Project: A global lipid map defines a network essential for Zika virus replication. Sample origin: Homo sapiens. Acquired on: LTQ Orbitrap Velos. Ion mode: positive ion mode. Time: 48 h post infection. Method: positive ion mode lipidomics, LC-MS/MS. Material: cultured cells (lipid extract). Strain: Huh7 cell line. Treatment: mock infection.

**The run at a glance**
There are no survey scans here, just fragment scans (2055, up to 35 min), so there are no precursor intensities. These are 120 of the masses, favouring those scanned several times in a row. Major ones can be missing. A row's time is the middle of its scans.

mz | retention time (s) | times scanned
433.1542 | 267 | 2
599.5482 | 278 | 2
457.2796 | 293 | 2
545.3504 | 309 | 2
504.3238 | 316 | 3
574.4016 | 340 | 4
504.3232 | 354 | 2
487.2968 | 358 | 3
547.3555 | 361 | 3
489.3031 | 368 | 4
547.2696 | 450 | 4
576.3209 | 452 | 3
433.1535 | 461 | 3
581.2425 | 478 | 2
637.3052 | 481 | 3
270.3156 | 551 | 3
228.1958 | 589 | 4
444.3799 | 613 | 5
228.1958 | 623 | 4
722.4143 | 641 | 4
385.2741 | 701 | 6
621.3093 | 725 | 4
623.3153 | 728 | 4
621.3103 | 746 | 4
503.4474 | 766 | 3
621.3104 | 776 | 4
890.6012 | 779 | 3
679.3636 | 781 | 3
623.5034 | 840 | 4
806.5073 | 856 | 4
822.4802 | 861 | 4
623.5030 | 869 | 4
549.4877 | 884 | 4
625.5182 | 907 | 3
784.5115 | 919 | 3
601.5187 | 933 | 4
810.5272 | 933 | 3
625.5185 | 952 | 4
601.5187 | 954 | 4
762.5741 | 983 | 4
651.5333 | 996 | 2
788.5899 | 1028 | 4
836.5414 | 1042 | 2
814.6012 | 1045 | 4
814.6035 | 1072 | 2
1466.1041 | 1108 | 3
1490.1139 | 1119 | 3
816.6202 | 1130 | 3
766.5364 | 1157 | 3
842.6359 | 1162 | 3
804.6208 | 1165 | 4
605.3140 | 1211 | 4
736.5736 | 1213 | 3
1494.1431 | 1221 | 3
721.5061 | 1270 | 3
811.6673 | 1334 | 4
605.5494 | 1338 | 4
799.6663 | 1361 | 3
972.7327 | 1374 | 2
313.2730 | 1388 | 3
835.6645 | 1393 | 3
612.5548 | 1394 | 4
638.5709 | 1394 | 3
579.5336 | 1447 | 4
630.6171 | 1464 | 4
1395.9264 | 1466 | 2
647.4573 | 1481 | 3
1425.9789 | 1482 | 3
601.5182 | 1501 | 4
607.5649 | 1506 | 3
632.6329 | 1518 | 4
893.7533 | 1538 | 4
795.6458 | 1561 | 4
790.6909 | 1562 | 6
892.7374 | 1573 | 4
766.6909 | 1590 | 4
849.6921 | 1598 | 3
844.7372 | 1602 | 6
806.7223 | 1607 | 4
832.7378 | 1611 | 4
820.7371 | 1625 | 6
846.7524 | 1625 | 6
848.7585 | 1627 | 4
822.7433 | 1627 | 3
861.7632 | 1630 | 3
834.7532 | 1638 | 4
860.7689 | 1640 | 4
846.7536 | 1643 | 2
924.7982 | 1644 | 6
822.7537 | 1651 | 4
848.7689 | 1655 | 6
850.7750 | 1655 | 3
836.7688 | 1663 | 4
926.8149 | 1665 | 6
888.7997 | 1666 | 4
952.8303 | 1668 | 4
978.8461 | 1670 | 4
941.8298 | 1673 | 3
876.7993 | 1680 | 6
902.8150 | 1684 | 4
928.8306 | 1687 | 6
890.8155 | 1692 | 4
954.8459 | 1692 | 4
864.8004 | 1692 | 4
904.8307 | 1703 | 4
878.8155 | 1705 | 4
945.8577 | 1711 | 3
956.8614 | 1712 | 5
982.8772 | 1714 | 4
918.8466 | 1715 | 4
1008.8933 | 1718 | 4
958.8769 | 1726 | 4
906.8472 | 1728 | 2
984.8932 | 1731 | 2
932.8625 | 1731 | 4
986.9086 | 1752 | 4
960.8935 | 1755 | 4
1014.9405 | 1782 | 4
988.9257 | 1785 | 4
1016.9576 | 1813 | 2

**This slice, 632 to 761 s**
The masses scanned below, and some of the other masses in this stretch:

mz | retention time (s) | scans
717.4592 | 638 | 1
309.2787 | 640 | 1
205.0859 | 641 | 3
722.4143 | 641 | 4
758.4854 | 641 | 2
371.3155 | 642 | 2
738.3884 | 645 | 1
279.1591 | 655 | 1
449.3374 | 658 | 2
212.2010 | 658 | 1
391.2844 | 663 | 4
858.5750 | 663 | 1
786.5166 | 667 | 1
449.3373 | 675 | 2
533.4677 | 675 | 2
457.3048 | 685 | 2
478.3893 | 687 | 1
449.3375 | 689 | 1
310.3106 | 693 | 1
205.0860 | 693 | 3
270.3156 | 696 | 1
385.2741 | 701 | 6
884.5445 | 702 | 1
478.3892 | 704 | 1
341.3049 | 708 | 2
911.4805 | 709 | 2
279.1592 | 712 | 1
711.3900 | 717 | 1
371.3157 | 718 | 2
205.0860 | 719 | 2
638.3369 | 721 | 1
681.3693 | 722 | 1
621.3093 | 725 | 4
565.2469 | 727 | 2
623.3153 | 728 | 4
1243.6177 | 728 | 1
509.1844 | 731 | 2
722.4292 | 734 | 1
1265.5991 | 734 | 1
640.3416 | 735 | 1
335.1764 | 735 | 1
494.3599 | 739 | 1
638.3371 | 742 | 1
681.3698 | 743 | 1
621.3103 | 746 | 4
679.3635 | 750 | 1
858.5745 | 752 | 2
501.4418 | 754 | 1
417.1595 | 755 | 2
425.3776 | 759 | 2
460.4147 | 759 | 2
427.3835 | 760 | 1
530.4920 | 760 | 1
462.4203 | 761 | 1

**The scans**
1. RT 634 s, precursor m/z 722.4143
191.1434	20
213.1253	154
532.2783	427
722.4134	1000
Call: [M+Na]+ of C42H57N3O6; best candidate, uncertain: Antioxidant TH-1790, Cc1cc(C(C)(C)C)c(O)c(C)c1Cn1c(=O)n(Cc2c(C)cc(C(C)(C)C)c(O)c2C)c(=O)n(Cc2c(C)cc(C(C)(C)C)c(O)c2C)c1=O. Estimated probability 0.57. Class: Benzene and substituted derivatives.
Candidates for C42H57N3O6 [M+Na]+, with the chance of each: Antioxidant TH-1790, Cc1cc(C(C)(C)C)c(O)c(C)c1Cn1c(=O)n(Cc2c(C)cc(C(C)(C)C)c(O)c2C)c(=O)n(Cc2c(C)cc(C(C)(C)C)c(O)c2C)c1=O, p=0.57 | CCc1cc(Cn2c(=O)n(Cc3cc(CC)c(O)c(C(C)(C)C)c3)c(=O)n(Cc3cc(CC)c(O)c(C(C)(C)C)c3)c2=O)cc(C(C)(C)C)c1O, p=0.04 | CC(C)c1cc(Cn2c(=O)n(Cc3cc(C(C)C)c(O)c(C(C)C)c3)c(=O)n(Cc3cc(C(C)C)c(O)c(C(C)C)c3)c2=O)cc(C(C)C)c1O, p=0.04 | none of these, p=0.35
Annotated peaks: 191.1434 = C13H19O+ | 213.1253 = C13H18NaO+ | 722.4134 = C42H57N3NaO6+ (precursor)

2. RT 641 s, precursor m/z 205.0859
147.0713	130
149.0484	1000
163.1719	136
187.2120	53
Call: Likely inorganic or metal-containing ion. A better scan would help confirm this. Estimated probability 0.78.

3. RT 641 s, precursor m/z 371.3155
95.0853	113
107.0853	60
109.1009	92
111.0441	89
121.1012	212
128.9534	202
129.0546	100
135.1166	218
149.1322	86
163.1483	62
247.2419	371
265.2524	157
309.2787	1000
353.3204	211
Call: C22H43O4+; most likely C22H42O4 as [M+H]+. No structure assigned. Estimated probability 0.97. Class: Fatty Acyls.
Candidates for C22H42O4 [M+H]+, with the chance of each: 2-(2-hydroxyethoxy)ethyl (Z)-octadec-9-enoate, CCCCCCCCC=CCCCCCCCC(=O)OCCOCCO, p=0.48 | none of these, p=0.52
Annotated peaks: 95.0853 = C7H11+ | 107.0853 = C8H11+ | 109.1009 = C8H13+ | 111.0441 = C6H7O2+ | 121.1012 = C9H13+ | 129.0546 = C6H9O3+ | 135.1166 = C10H15+ | 149.1322 = C11H17+ | 163.1483 = C12H19+ | 265.2524 = C18H33O+ | 309.2787 = C20H37O2+

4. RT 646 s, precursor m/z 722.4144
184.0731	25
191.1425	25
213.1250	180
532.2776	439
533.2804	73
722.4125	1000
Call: [M+Na]+ of C42H57N3O6; best candidate, uncertain: Antioxidant TH-1790, Cc1cc(C(C)(C)C)c(O)c(C)c1Cn1c(=O)n(Cc2c(C)cc(C(C)(C)C)c(O)c2C)c(=O)n(Cc2c(C)cc(C(C)(C)C)c(O)c2C)c1=O. Estimated probability 0.55. Class: Benzene and substituted derivatives.
Candidates for C42H57N3O6 [M+Na]+, with the chance of each: Antioxidant TH-1790, Cc1cc(C(C)(C)C)c(O)c(C)c1Cn1c(=O)n(Cc2c(C)cc(C(C)(C)C)c(O)c2C)c(=O)n(Cc2c(C)cc(C(C)(C)C)c(O)c2C)c1=O, p=0.55 | CCc1cc(Cn2c(=O)n(Cc3cc(CC)c(O)c(C(C)(C)C)c3)c(=O)n(Cc3cc(CC)c(O)c(C(C)(C)C)c3)c2=O)cc(C(C)(C)C)c1O, p=0.04 | CC(C)c1cc(Cn2c(=O)n(Cc3cc(C(C)C)c(O)c(C(C)C)c3)c(=O)n(Cc3cc(C(C)C)c(O)c(C(C)C)c3)c2=O)cc(C(C)C)c1O, p=0.04 | none of these, p=0.37
Annotated peaks: 191.1425 = C13H19O+ | 213.1250 = C13H18NaO+ | 532.2776 = C29H39N3NaO5+ | 722.4125 = C42H57N3NaO6+ (precursor)

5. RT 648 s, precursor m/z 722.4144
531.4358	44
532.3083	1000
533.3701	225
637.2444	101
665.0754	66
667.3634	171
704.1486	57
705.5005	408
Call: [M+Na]+ of C42H57N3O6; best candidate, uncertain: Antioxidant TH-1790, Cc1cc(C(C)(C)C)c(O)c(C)c1Cn1c(=O)n(Cc2c(C)cc(C(C)(C)C)c(O)c2C)c(=O)n(Cc2c(C)cc(C(C)(C)C)c(O)c2C)c1=O. A better scan would help confirm this. Estimated probability 0.53.
Candidates for C42H57N3O6 [M+Na]+, with the chance of each: Antioxidant TH-1790, Cc1cc(C(C)(C)C)c(O)c(C)c1Cn1c(=O)n(Cc2c(C)cc(C(C)(C)C)c(O)c2C)c(=O)n(Cc2c(C)cc(C(C)(C)C)c(O)c2C)c1=O, p=0.53 | CCc1cc(Cn2c(=O)n(Cc3cc(CC)c(O)c(C(C)(C)C)c3)c(=O)n(Cc3cc(CC)c(O)c(C(C)(C)C)c3)c2=O)cc(C(C)(C)C)c1O, p=0.03 | CC(C)c1cc(Cn2c(=O)n(Cc3cc(C(C)C)c(O)c(C(C)C)c3)c(=O)n(Cc3cc(C(C)C)c(O)c(C(C)C)c3)c2=O)cc(C(C)C)c1O, p=0.03 | none of these, p=0.41
Annotated peaks: 533.3701 = C32H50N2NaO3+

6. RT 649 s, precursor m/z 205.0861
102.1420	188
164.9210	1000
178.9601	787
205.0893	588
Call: Likely inorganic or metal-containing ion. A better scan would help confirm this. Estimated probability 0.78.

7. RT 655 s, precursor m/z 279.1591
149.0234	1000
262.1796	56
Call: C16H23O4+; most likely C16H22O4 as [M+H]+. No structure assigned. Estimated probability 0.70. Class: Benzene and substituted derivatives.
Candidates for C16H22O4 [M+H]+, with the chance of each: Dibutyl phthalate, CCCCOC(=O)c1ccccc1C(=O)OCCCC, p=0.18 | Diisobutyl phthalate, CC(C)COC(=O)c1ccccc1C(=O)OCC(C)C, p=0.07 | Octyl hydrogen phthalate, CCCCCCCCOC(=O)c1ccccc1C(=O)O, p=0.06 | none of these, p=0.69
Annotated peaks: 149.0234 = C8H5O3+

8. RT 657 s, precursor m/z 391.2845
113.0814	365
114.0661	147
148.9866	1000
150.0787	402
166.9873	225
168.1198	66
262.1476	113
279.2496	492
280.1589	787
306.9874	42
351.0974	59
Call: Tentative composition C24H39O4+. A better scan would help confirm this. Much of the strong signal is not assigned to this ion.

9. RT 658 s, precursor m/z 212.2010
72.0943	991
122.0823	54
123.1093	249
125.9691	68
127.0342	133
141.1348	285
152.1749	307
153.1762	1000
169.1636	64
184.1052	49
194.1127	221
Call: Tentative composition C13H26NO+. A better scan would help confirm this. Much of the strong signal is not assigned to this ion.

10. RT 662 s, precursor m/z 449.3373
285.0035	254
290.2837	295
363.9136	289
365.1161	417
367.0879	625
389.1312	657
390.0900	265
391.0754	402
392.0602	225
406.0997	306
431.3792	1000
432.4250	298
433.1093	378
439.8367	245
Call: Tentative composition C26H45N2O4+. A better scan would help confirm this. Much of the strong signal is not assigned to this ion.

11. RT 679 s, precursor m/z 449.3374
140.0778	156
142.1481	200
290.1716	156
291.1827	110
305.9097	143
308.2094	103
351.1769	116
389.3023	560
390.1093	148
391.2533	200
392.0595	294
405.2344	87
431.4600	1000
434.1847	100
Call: Tentative composition C26H45N2O4+. A better scan would help confirm this. Much of the strong signal is not assigned to this ion.

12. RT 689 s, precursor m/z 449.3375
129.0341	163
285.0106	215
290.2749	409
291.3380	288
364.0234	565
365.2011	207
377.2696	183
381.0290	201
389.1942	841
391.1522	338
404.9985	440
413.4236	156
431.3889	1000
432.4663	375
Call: Tentative composition C26H45N2O4+. A better scan would help confirm this. Much of the strong signal is not assigned to this ion.

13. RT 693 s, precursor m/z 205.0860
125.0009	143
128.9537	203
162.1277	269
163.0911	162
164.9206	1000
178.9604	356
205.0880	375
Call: Likely inorganic or metal-containing ion. A better scan would help confirm this. Estimated probability 0.78.

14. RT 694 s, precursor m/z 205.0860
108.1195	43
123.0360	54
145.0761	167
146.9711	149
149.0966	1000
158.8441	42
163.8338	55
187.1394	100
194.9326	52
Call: Likely inorganic or metal-containing ion. A better scan would help confirm this. Estimated probability 0.78.

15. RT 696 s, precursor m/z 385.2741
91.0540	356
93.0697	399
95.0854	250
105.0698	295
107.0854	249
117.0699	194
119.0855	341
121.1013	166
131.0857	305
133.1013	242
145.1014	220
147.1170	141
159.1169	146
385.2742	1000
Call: The ion is C25H37O3+. Estimated probability 1.00.
Annotated peaks: 91.0540 = C7H7+ | 93.0697 = C7H9+ | 95.0854 = C7H11+ | 105.0698 = C8H9+ | 107.0854 = C8H11+ | 117.0699 = C9H9+ | 119.0855 = C9H11+ | 121.1013 = C9H13+ | 131.0857 = C10H11+ | 133.1013 = C10H13+ | 145.1014 = C11H13+ | 147.1170 = C11H15+ | 159.1169 = C12H15+ | 385.2742 = C25H37O3+ (precursor)

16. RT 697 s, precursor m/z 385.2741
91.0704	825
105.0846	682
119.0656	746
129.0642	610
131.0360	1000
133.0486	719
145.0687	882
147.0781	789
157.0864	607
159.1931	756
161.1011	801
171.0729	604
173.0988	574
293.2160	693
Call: The ion is C25H37O3+. A better scan would help confirm this. Much of the strong signal is not assigned to this ion.

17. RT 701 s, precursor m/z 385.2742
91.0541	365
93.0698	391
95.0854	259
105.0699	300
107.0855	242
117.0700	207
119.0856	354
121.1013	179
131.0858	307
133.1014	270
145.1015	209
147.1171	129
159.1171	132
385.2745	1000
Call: The ion is C25H37O3+. Estimated probability 1.00.
Annotated peaks: 91.0541 = C7H7+ | 93.0698 = C7H9+ | 95.0854 = C7H11+ | 105.0699 = C8H9+ | 107.0855 = C8H11+ | 117.0700 = C9H9+ | 119.0856 = C9H11+ | 121.1013 = C9H13+ | 131.0858 = C10H11+ | 133.1014 = C10H13+ | 145.1015 = C11H13+ | 147.1171 = C11H15+ | 159.1171 = C12H15+ | 385.2745 = C25H37O3+ (precursor)

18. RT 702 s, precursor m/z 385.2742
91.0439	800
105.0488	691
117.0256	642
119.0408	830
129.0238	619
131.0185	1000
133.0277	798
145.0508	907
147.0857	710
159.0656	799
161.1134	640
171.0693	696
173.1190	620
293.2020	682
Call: The ion is C25H37O3+. A better scan would help confirm this. Much of the strong signal is not assigned to this ion.

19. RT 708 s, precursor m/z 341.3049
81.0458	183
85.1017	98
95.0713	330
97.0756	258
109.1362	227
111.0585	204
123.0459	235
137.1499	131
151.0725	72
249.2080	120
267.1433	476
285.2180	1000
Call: The ion is C21H41O3+. A better scan would help confirm this. Much of the strong signal is not assigned to this ion.

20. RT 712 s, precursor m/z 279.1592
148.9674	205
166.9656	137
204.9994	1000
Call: Tentative composition C16H23O4+. A better scan would help confirm this. Much of the strong signal is not assigned to this ion.

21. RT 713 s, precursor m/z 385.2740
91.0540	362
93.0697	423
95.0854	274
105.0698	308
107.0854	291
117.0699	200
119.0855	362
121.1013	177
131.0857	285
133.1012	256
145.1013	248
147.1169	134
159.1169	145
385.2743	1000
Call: The ion is C25H37O3+. Estimated probability 1.00.
Annotated peaks: 91.0540 = C7H7+ | 93.0697 = C7H9+ | 95.0854 = C7H11+ | 105.0698 = C8H9+ | 107.0854 = C8H11+ | 117.0699 = C9H9+ | 119.0855 = C9H11+ | 121.1013 = C9H13+ | 131.0857 = C10H11+ | 133.1012 = C10H13+ | 145.1013 = C11H13+ | 147.1169 = C11H15+ | 159.1169 = C12H15+ | 385.2743 = C25H37O3+ (precursor)

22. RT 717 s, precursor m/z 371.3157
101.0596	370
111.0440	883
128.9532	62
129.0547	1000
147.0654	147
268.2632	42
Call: [M+H]+ of C22H42O4, probably Di(2-ethylhexyl) adipate, CCCCC(CC)COC(=O)CCCCC(=O)OCC(CC)CCCC. Estimated probability 0.76. Class: Fatty Acyls.
Candidates for C22H42O4 [M+H]+, with the chance of each: Di(2-ethylhexyl) adipate, CCCCC(CC)COC(=O)CCCCC(=O)OCC(CC)CCCC, p=0.76 | Dioctyl adipate, CCCCCCCCOC(=O)CCCCC(=O)OCCCCCCCC, p=0.07 | none of these, p=0.17
Annotated peaks: 101.0596 = C5H9O2+ | 111.0440 = C6H7O2+ | 129.0547 = C6H9O3+ | 147.0654 = C6H11O4+

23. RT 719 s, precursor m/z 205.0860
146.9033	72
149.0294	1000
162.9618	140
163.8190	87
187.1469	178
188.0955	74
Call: Likely inorganic or metal-containing ion. A better scan would help confirm this. Estimated probability 0.78.

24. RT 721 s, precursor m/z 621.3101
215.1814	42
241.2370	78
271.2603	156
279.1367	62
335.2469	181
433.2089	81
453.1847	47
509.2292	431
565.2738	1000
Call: The ion is C33H51O7P2+. A better scan would help confirm this. Much of the strong signal is not assigned to this ion.

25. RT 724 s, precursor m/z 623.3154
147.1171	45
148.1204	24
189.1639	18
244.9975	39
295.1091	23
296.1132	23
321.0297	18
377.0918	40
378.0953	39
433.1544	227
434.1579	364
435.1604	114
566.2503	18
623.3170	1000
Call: Tentative composition C33H51O7P2+. The selected precursor is its M+2 isotope peak.

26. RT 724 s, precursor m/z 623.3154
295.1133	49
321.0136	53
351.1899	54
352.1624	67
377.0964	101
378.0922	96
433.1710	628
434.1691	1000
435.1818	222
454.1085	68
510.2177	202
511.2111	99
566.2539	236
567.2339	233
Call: Tentative composition C33H51O7P2+. The selected precursor is its M+2 isotope peak.

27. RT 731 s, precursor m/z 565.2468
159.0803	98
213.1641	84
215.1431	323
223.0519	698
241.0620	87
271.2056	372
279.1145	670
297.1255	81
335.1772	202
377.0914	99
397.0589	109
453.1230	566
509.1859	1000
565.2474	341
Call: Tentative composition C29H43O7P2+. Estimated probability 0.58.
Annotated peaks: 159.0803 = C11H11O+ | 213.1641 = C16H21+ | 215.1431 = C15H19O+ | 223.0519 = C11H12O3P+ | 241.0620 = C11H14O4P+ | 271.2056 = C19H27O+ | 279.1145 = C15H20O3P+ | 297.1255 = C15H22O4P+ | 335.1772 = C19H28O3P+ | 377.0914 = C15H23O7P2+ | 397.0589 = C17H19O7P2+ | 453.1230 = C21H27O7P2+ | 509.1859 = C25H35O7P2+ | 565.2474 = C29H43O7P2+ (precursor)

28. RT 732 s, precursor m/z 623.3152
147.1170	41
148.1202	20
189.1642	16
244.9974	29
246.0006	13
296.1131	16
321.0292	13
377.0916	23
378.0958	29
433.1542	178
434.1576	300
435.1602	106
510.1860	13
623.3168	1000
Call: Tentative composition C33H51O7P2+. The selected precursor is its M+2 isotope peak.

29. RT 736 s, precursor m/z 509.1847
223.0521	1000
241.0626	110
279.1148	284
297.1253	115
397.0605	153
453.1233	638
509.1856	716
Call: Likely metal adduct ion. Estimated probability 0.66.

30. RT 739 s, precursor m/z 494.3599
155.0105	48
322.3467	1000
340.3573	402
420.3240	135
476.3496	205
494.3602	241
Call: Lipid LPE O-20:1 (C25H52NO6P, [M+H]+); chains and positions are not fixed. Estimated probability 0.91.
Annotated peaks: 155.0105 = C3H8O5P+ | 322.3467 = C22H44N+ | 340.3573 = C22H46NO+ | 420.3240 = C22H47NO4P+ | 476.3496 = C25H51NO5P+ | 494.3602 = C25H53NO6P+ (precursor)

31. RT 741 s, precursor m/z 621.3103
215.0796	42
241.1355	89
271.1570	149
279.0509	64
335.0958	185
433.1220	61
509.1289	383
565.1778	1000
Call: The ion is C33H51O7P2+. A better scan would help confirm this. Much of the strong signal is not assigned to this ion.

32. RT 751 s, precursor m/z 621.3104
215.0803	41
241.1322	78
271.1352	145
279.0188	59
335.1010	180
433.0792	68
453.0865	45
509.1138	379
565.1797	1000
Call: The ion is C33H51O7P2+. A better scan would help confirm this. Much of the strong signal is not assigned to this ion.

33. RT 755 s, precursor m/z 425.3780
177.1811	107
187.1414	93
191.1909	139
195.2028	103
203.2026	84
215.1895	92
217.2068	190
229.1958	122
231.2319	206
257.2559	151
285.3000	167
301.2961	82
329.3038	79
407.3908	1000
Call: Tentative composition C30H49O+. A better scan would help confirm this. Much of the strong signal is not assigned to this ion.

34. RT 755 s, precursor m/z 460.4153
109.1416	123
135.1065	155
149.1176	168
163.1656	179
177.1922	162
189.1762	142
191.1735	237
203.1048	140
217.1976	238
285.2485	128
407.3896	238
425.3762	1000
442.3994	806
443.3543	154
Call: Tentative composition C30H54NO2+.

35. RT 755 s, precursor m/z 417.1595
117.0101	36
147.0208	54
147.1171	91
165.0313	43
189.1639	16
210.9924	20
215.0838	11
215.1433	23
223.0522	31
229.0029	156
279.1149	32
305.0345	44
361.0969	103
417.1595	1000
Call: [M+H]+ of C19H30O6P2; best candidate, uncertain: CC(C)(C)c1ccc(OP2OCC3(COP(O)OC3)CO2)c(C(C)(C)C)c1. Estimated probability 0.58.
Candidates for C19H30O6P2 [M+H]+, with the chance of each: CC(C)(C)c1ccc(OP2OCC3(COP(O)OC3)CO2)c(C(C)(C)C)c1, p=0.58 | none of these, p=0.42
Annotated peaks: 147.0208 = C5H8O3P+ | 147.1171 = C11H15+ | 189.1639 = C14H21+ | 210.9924 = C5H9O5P2+ | 215.0838 = C10H16O3P+ | 215.1433 = C15H19O+ | 223.0522 = C11H12O3P+ | 229.0029 = C5H11O6P2+ | 279.1149 = C15H20O3P+ | 305.0345 = C11H15O6P2+ | 361.0969 = C15H23O6P2+ | 417.1595 = C19H31O6P2+ (precursor)

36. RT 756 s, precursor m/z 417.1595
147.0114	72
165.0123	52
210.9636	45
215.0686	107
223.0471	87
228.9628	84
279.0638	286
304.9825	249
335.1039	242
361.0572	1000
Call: Tentative composition C19H31O6P2+. A better scan would help confirm this. Much of the strong signal is not assigned to this ion.

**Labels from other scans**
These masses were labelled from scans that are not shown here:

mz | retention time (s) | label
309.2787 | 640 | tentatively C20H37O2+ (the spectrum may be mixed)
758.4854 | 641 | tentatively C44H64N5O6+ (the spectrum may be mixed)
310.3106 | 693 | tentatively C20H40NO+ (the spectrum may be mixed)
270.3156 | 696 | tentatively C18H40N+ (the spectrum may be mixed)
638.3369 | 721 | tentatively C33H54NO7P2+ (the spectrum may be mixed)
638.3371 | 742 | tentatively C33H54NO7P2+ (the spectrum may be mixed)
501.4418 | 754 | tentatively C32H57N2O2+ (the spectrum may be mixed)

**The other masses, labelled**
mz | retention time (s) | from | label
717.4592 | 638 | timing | probably [M+NH4]+ of the molecule that gives 722.4143 (tentatively Antioxidant TH-1790), usually a lab contaminant
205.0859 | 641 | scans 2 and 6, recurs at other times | probably an inorganic or metal-containing ion (perhaps background, or a peak's tail)
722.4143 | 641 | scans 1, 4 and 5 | tentatively Antioxidant TH-1790, C42H57N3O6 [M+Na]+, usually a lab contaminant
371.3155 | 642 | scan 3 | probably C22H42O4 [M+H]+
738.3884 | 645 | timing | probably [M+K]+ of the molecule that gives 722.4143 (tentatively Antioxidant TH-1790), usually a lab contaminant
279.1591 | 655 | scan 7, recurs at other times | probably C16H22O4 [M+H]+ (perhaps background, or a peak's tail)
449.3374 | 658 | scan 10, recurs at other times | tentatively C26H45N2O4+ (the spectrum may be mixed) (perhaps background, or a peak's tail)
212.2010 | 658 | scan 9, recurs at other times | tentatively C13H26NO+ (the spectrum may be mixed) (perhaps background, or a peak's tail)
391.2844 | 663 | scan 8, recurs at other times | tentatively C24H39O4+ (the spectrum may be mixed) (perhaps background, or a peak's tail)
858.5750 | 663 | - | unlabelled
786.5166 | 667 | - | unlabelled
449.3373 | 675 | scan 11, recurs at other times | tentatively C26H45N2O4+ (the spectrum may be mixed) (perhaps background, or a peak's tail)
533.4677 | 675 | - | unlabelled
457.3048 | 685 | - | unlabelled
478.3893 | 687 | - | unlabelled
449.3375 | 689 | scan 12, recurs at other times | tentatively C26H45N2O4+ (the spectrum may be mixed) (perhaps background, or a peak's tail)
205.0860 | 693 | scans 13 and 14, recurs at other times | probably an inorganic or metal-containing ion (perhaps background, or a peak's tail)
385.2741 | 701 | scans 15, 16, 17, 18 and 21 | C25H37O3+
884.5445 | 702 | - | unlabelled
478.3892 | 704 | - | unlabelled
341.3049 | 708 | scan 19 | probably C21H41O3+ (the spectrum may be mixed)
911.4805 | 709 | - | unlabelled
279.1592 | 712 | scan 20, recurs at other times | tentatively C16H23O4+ (the spectrum may be mixed) (perhaps background, or a peak's tail)
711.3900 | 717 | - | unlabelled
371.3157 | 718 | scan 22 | likely Di(2-ethylhexyl) adipate, C22H42O4 [M+H]+, usually a lab contaminant
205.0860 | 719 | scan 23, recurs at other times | probably an inorganic or metal-containing ion (perhaps background, or a peak's tail)
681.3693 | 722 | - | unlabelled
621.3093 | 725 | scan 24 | probably C33H51O7P2+ (the spectrum may be mixed)
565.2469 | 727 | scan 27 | tentatively C29H43O7P2+
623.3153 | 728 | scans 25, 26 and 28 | perhaps an isotope peak of C33H51O7P2+
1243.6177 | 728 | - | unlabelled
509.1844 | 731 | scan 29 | probably a metal adduct ion
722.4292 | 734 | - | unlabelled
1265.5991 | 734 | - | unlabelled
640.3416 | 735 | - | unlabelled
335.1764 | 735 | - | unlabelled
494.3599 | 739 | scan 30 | LPE O-20:1, C25H52NO6P [M+H]+
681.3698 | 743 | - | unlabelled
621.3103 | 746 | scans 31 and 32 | probably C33H51O7P2+ (the spectrum may be mixed)
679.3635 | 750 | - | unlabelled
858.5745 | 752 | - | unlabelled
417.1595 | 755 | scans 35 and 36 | tentatively CC(C)(C)c1ccc(OP2OCC3(COP(O)OC3)CO2)c(C(C)(C)C)c1, C19H30O6P2 [M+H]+, usually a lab contaminant
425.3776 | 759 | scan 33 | tentatively C30H49O+ (the spectrum may be mixed)
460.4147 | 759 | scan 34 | tentatively C30H54NO2+
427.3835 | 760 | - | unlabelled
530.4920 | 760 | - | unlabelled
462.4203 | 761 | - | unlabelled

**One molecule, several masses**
- At 641 s, 3 masses probably come from one molecule, tentatively Antioxidant TH-1790 (C42H57N3O6), usually a lab contaminant: 722.4143 [M+Na]+, 717.4592 [M+NH4]+ and 738.3884 [M+K]+.